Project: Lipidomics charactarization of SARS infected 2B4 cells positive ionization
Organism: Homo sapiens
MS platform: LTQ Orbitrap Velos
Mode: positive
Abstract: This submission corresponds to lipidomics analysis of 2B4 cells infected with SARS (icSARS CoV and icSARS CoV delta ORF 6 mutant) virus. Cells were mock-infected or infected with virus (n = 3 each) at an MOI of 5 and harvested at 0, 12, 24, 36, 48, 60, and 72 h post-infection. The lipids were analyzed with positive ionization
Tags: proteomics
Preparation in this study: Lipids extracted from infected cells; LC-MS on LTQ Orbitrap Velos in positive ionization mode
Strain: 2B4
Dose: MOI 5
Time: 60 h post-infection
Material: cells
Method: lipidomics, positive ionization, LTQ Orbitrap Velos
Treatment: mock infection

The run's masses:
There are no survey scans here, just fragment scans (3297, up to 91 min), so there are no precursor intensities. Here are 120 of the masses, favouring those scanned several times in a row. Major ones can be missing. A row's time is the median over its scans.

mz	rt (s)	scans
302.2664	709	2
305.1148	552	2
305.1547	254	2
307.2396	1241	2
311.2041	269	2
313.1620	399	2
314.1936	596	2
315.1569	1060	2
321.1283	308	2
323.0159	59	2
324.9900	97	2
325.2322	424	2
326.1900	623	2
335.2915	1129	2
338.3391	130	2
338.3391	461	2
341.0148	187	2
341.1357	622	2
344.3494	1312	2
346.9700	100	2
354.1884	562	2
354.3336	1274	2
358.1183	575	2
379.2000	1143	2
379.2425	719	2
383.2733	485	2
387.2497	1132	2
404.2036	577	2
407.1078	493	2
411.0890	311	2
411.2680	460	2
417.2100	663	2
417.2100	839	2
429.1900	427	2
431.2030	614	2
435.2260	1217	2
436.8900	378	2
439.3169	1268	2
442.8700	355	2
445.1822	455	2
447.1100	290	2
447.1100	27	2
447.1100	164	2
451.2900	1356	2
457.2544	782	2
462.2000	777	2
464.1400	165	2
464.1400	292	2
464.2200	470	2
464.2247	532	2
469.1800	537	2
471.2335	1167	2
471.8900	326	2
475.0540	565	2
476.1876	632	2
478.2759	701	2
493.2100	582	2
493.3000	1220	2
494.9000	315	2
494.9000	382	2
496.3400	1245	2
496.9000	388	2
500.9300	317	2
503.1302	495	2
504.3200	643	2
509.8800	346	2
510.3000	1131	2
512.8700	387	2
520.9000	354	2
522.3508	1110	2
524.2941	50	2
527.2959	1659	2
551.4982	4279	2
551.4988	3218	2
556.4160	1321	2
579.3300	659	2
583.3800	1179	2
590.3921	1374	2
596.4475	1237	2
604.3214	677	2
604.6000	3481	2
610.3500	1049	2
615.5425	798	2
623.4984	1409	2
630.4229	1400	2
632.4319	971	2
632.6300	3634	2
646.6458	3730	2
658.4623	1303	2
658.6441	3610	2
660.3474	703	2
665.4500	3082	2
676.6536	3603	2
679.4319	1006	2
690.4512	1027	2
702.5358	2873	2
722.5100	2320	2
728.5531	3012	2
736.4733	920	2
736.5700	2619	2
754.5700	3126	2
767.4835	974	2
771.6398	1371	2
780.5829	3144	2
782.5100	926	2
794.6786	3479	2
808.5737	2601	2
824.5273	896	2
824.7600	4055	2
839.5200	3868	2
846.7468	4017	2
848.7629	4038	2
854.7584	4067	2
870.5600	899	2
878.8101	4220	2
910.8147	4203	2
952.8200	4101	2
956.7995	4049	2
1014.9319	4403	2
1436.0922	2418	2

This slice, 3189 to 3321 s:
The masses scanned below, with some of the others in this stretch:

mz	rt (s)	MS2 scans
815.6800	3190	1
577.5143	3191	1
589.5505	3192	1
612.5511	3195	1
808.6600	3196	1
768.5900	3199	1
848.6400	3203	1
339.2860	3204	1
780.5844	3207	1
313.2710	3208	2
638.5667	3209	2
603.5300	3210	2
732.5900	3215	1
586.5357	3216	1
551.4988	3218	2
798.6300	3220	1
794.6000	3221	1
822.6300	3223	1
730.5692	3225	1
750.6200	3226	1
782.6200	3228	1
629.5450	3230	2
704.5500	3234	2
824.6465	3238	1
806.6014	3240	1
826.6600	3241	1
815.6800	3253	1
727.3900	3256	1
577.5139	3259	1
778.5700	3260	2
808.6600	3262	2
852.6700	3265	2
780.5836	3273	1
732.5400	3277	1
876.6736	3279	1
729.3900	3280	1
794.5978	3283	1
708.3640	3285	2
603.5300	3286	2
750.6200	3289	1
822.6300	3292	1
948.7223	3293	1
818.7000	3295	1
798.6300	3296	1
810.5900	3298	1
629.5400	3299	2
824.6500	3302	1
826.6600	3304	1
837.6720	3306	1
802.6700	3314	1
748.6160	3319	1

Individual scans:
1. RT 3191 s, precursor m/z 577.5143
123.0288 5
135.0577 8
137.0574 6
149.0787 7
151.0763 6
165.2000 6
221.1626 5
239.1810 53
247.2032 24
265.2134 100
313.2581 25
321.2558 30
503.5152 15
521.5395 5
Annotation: Tentative composition C37H69O4+. Estimated probability 0.80.
Peak assignments:
503.5152 C35H67O+ (loss of C2H2O3)
265.2134 C17H29O2+
247.2032 C17H27O+

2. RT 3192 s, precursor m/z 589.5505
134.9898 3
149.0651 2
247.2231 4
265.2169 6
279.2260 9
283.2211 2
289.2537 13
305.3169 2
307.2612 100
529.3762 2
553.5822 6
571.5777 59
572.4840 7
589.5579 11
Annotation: Ion C39H73O3+, likely [M+H]+ of C39H72O3; structure open. This scan alone may not settle the call. Estimated probability 0.82.
Peak assignments:
589.5579 C39H73O3+ (precursor)
307.2612 C20H35O2+

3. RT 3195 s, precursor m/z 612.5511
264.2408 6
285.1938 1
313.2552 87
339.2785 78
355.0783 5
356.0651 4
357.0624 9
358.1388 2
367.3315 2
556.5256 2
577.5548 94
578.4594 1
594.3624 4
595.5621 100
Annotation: Tentative composition C37H74NO5+.

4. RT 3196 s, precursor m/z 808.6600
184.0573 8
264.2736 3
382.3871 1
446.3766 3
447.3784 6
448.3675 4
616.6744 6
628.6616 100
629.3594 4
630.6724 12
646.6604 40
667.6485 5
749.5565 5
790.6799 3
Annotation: Composition C48H90NO8+; not identified further. This scan alone may not settle the call.

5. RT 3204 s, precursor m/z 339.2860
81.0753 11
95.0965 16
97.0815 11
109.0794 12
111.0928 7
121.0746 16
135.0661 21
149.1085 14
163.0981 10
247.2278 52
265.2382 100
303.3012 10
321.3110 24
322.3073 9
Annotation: Composition C21H39O3+; not identified further. This scan alone may not settle the call. Much of the strong signal is not assigned to this ion.

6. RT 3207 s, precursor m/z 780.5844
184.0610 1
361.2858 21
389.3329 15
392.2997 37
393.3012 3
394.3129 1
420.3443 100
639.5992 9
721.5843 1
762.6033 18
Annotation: Tentative composition C45H83NO7P+. This scan alone may not settle the call. Estimated probability 0.68.
Peak assignments:
420.3443 C26H46NO3+
361.2858 C27H37+

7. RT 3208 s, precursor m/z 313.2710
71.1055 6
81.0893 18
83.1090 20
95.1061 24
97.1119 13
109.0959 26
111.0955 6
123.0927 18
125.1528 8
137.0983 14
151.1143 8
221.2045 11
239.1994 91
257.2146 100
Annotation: Tentative composition C19H37O3+. Much of the strong signal is not assigned to this ion.

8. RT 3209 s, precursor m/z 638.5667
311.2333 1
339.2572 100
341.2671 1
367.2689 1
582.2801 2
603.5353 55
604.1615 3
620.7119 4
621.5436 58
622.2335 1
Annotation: Composition C39H76NO5+; not identified further. This scan alone may not settle the call.

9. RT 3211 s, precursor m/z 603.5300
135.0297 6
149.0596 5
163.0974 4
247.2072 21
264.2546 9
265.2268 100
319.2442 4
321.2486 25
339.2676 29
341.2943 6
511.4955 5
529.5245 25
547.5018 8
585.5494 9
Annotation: Tentative composition C39H71O4+. Much of the strong signal is not assigned to this ion.

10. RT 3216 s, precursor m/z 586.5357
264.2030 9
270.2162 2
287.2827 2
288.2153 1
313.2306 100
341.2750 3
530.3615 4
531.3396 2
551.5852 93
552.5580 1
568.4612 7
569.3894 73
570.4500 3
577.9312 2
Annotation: Composition C35H72NO5+; not identified further. This scan alone may not settle the call. Much of the strong signal is not assigned to this ion.

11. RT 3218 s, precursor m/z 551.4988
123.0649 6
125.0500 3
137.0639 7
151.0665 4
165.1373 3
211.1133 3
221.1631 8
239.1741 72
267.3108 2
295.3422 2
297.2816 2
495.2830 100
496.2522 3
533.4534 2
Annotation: Composition C35H67O4+; not identified further. This scan alone may not settle the call.

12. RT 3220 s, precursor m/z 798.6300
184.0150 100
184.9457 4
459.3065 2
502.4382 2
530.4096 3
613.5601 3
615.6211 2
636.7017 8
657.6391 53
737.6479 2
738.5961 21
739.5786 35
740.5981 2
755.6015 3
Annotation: Tentative composition C46H89NO7P+.
Peak assignments:
184.0150 C7H7NO3P+

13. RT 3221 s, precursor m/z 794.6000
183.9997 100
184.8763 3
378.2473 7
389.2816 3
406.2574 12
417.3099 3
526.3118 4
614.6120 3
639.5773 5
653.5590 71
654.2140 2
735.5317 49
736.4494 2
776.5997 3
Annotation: Tentative composition C46H85NO7P+. This scan alone may not settle the call. Estimated probability 0.70.
Peak assignments:
653.5590 C40H78O4P+ (loss of C6H7NO3)
639.5773 C40H80O3P+ (loss of C6H5NO4)
183.9997 C3H7NO6P+

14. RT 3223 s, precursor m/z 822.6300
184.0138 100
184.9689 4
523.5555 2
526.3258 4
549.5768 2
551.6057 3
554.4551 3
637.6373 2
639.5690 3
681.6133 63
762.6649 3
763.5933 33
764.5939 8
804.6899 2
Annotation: Ion C48H89NO7P+, likely [M+H]+ of C48H88NO7P; structure open. This scan alone may not settle the call. Estimated probability 0.76.
Peak assignments:
763.5933 C46H84O6P+ (loss of C2H5NO)
681.6133 C46H81O3+ (loss of C2H8NO4P)
184.0138 C7H7NO3P+

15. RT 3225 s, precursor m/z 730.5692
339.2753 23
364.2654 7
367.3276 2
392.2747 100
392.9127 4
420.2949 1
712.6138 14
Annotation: Composition C41H81NO7P+; not identified further.

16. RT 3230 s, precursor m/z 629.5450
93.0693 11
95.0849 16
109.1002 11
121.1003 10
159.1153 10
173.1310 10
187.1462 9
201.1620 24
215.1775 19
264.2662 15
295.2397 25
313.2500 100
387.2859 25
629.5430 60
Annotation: Composition C41H73O4+; not identified further. Estimated probability 1.00. Likely class: Glycerolipids.
Peak assignments:
629.5430 C41H73O4+ (precursor)
387.2859 C25H39O3+
313.2500 C22H33O+
295.2397 C22H31+
215.1775 C16H23+
201.1620 C15H21+
187.1462 C14H19+
173.1310 C13H17+
159.1153 C12H15+
121.1003 C9H13+
109.1002 C8H13+
95.0849 C7H11+
93.0693 C7H9+

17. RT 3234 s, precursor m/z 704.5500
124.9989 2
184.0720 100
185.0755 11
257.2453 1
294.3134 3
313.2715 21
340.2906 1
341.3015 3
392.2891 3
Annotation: [M+H]+ of PC O-31:1, C39H78NO7P (rule-based lipid annotation).
Peak assignments:
313.2715 C19H37O3+
184.0720 C5H15NO4P+

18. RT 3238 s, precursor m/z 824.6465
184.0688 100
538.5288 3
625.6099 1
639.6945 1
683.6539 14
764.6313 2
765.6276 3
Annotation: Composition C48H91NO7P+; not identified further. Much of the strong signal is not assigned to this ion.

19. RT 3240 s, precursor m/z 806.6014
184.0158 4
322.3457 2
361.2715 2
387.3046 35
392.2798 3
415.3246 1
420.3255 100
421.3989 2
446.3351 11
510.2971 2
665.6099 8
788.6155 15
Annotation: Tentative composition C47H85NO7P+. This scan alone may not settle the call.

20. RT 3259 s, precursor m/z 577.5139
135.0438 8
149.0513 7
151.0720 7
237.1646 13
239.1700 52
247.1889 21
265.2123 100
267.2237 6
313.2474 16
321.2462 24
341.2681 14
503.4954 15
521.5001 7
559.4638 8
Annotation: Composition C37H69O4+; not identified further. This scan alone may not settle the call.

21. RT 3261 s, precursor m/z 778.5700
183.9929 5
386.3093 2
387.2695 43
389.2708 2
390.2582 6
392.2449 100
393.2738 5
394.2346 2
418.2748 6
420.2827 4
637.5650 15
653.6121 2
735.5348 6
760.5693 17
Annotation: Tentative composition C45H81NO7P+. This scan alone may not settle the call. Estimated probability 0.74.
Peak assignments:
637.5650 C40H78O3P+ (loss of C5H3NO4)
393.2738 C20H42O5P+
392.2449 C23H37O3P+•

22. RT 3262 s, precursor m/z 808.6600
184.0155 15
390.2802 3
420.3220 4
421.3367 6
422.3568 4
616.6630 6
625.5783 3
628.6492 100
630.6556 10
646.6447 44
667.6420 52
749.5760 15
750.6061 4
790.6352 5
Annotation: Likely the lipid HexCer 42:3;O2 (C48H89NO8, [M+H]+). This scan alone may not settle the call. Estimated probability 0.76.
Peak assignments:
646.6447 C43H84NO2+ (loss of C5H6O6)

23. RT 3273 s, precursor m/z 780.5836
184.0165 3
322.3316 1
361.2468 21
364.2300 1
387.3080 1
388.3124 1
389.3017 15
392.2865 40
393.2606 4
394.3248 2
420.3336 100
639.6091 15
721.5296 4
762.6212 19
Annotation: Tentative composition C45H83NO7P+. Estimated probability 0.79.
Peak assignments:
389.3017 C25H41O3+
361.2468 C19H38O4P+

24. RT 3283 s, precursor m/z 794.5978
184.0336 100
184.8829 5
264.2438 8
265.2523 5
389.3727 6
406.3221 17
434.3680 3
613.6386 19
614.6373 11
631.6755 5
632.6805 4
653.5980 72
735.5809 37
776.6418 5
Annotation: Tentative composition C46H85NO7P+. This scan alone may not settle the call. Much of the strong signal is not assigned to this ion.

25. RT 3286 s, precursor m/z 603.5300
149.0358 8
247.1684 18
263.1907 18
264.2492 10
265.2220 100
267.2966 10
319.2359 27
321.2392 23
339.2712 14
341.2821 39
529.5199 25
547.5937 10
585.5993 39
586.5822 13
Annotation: Composition C39H71O4+; not identified further. This scan alone may not settle the call.

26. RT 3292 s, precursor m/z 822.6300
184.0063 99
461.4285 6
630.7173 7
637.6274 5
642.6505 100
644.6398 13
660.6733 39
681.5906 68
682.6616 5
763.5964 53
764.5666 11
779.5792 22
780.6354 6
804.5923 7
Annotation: Tentative composition C48H89NO7P+.
Peak assignments:
779.5792 C45H82NO7P+•
764.5666 C45H81O7P+•
763.5964 C46H84O6P+ (loss of C2H5NO)
681.5906 C42H82O4P+ (loss of C6H7NO3)
642.6505 C44H84NO+ (loss of C4H5O6P)

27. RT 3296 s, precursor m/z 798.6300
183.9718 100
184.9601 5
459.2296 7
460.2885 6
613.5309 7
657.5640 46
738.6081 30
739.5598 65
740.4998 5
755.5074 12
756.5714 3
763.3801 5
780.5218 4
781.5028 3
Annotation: Tentative composition C46H89NO7P+. This scan alone may not settle the call. Estimated probability 0.70.
Peak assignments:
739.5598 C43H80O7P+ (loss of C3H9N)
738.6081 C44H85NO5P+ (loss of C2H4O2)
657.5640 C42H75NO4+•

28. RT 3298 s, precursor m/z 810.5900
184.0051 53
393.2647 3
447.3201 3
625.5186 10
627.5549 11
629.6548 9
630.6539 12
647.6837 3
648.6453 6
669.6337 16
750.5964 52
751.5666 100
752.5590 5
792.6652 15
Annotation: Tentative composition C46H85NO8P+.

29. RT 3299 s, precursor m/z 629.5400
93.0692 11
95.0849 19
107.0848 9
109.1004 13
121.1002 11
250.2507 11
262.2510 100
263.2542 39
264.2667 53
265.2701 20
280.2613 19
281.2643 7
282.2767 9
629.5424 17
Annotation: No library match. No confident formula. By mass alone: 121.1002 C9H13+, 109.1004 C8H13+, 107.0848 C8H11+, 95.0849 C7H11+, 93.0692 C7H9+.

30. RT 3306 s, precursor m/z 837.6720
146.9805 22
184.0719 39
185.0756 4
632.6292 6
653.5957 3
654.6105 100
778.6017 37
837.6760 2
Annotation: Likely the lipid SM 42:1;O2 (C47H95N2O6P, [M+Na]+). Estimated probability 0.81.
Peak assignments:
837.6760 C47H95N2NaO6P+ (precursor)
778.6017 C44H86NNaO6P+ (loss of C3H9N)
654.6105 C42H81NNaO2+ (loss of C5H14NO4P)
146.9805 C2H5NaO4P+

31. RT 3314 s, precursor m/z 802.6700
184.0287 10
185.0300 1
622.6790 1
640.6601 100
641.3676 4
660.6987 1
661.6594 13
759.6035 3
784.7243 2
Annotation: Tentative composition C46H92NO9+. This scan alone may not settle the call.

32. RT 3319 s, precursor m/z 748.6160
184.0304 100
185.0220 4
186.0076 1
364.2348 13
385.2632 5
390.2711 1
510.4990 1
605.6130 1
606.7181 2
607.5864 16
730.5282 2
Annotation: Tentative composition C42H87NO7P+. This scan alone may not settle the call.

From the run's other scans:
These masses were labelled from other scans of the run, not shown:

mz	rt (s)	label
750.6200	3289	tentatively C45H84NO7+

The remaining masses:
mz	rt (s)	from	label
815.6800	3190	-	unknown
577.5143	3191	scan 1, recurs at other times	tentatively C37H69O4+ (perhaps background, or a peak's tail)
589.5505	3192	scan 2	probably C39H72O3 [M+H]+
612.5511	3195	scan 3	tentatively C37H74NO5+
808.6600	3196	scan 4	probably C48H90NO8+
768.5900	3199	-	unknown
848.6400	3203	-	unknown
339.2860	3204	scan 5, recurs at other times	probably C21H39O3+ (the spectrum may be mixed) (perhaps background, or a peak's tail)
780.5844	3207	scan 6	tentatively C45H83NO7P+
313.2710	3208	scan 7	tentatively C19H37O3+ (the spectrum may be mixed)
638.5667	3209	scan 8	probably C39H76NO5+
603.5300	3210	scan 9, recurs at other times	tentatively C39H71O4+ (the spectrum may be mixed) (perhaps background, or a peak's tail)
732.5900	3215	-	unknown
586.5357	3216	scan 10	probably C35H72NO5+ (the spectrum may be mixed)
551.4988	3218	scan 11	probably C35H67O4+
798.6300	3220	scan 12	tentatively C46H89NO7P+
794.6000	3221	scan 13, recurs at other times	tentatively C46H85NO7P+ (perhaps background, or a peak's tail)
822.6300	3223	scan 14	probably C48H88NO7P [M+H]+
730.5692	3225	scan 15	probably C41H81NO7P+
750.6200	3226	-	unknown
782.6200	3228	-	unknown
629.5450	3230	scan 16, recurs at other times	C41H73O4+ (perhaps background, or a peak's tail)
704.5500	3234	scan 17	PC O-31:1, C39H78NO7P [M+H]+
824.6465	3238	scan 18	probably C48H91NO7P+ (the spectrum may be mixed)
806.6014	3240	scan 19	tentatively C47H85NO7P+
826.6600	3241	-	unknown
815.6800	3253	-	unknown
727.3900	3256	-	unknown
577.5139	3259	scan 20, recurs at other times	probably C37H69O4+ (perhaps background, or a peak's tail)
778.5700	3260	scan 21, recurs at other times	tentatively C45H81NO7P+ (perhaps background, or a peak's tail)
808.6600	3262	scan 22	likely HexCer 42:3;O2, C48H89NO8 [M+H]+
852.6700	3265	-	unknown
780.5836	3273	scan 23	tentatively C45H83NO7P+
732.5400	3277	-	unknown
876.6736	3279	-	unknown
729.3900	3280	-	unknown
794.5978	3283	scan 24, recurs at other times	tentatively C46H85NO7P+ (the spectrum may be mixed) (perhaps background, or a peak's tail)
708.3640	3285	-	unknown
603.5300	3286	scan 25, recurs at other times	probably C39H71O4+ (perhaps background, or a peak's tail)
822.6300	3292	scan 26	tentatively C48H89NO7P+
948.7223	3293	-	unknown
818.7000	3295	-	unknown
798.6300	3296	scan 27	tentatively C46H89NO7P+
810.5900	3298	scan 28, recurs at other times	tentatively C46H85NO8P+ (perhaps background, or a peak's tail)
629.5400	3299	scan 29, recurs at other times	unknown (perhaps background, or a peak's tail)
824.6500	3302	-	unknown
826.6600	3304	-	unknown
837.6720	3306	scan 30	likely SM 42:1;O2, C47H95N2O6P [M+Na]+
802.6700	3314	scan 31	tentatively C46H92NO9+
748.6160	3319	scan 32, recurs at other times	tentatively C42H87NO7P+ (perhaps background, or a peak's tail)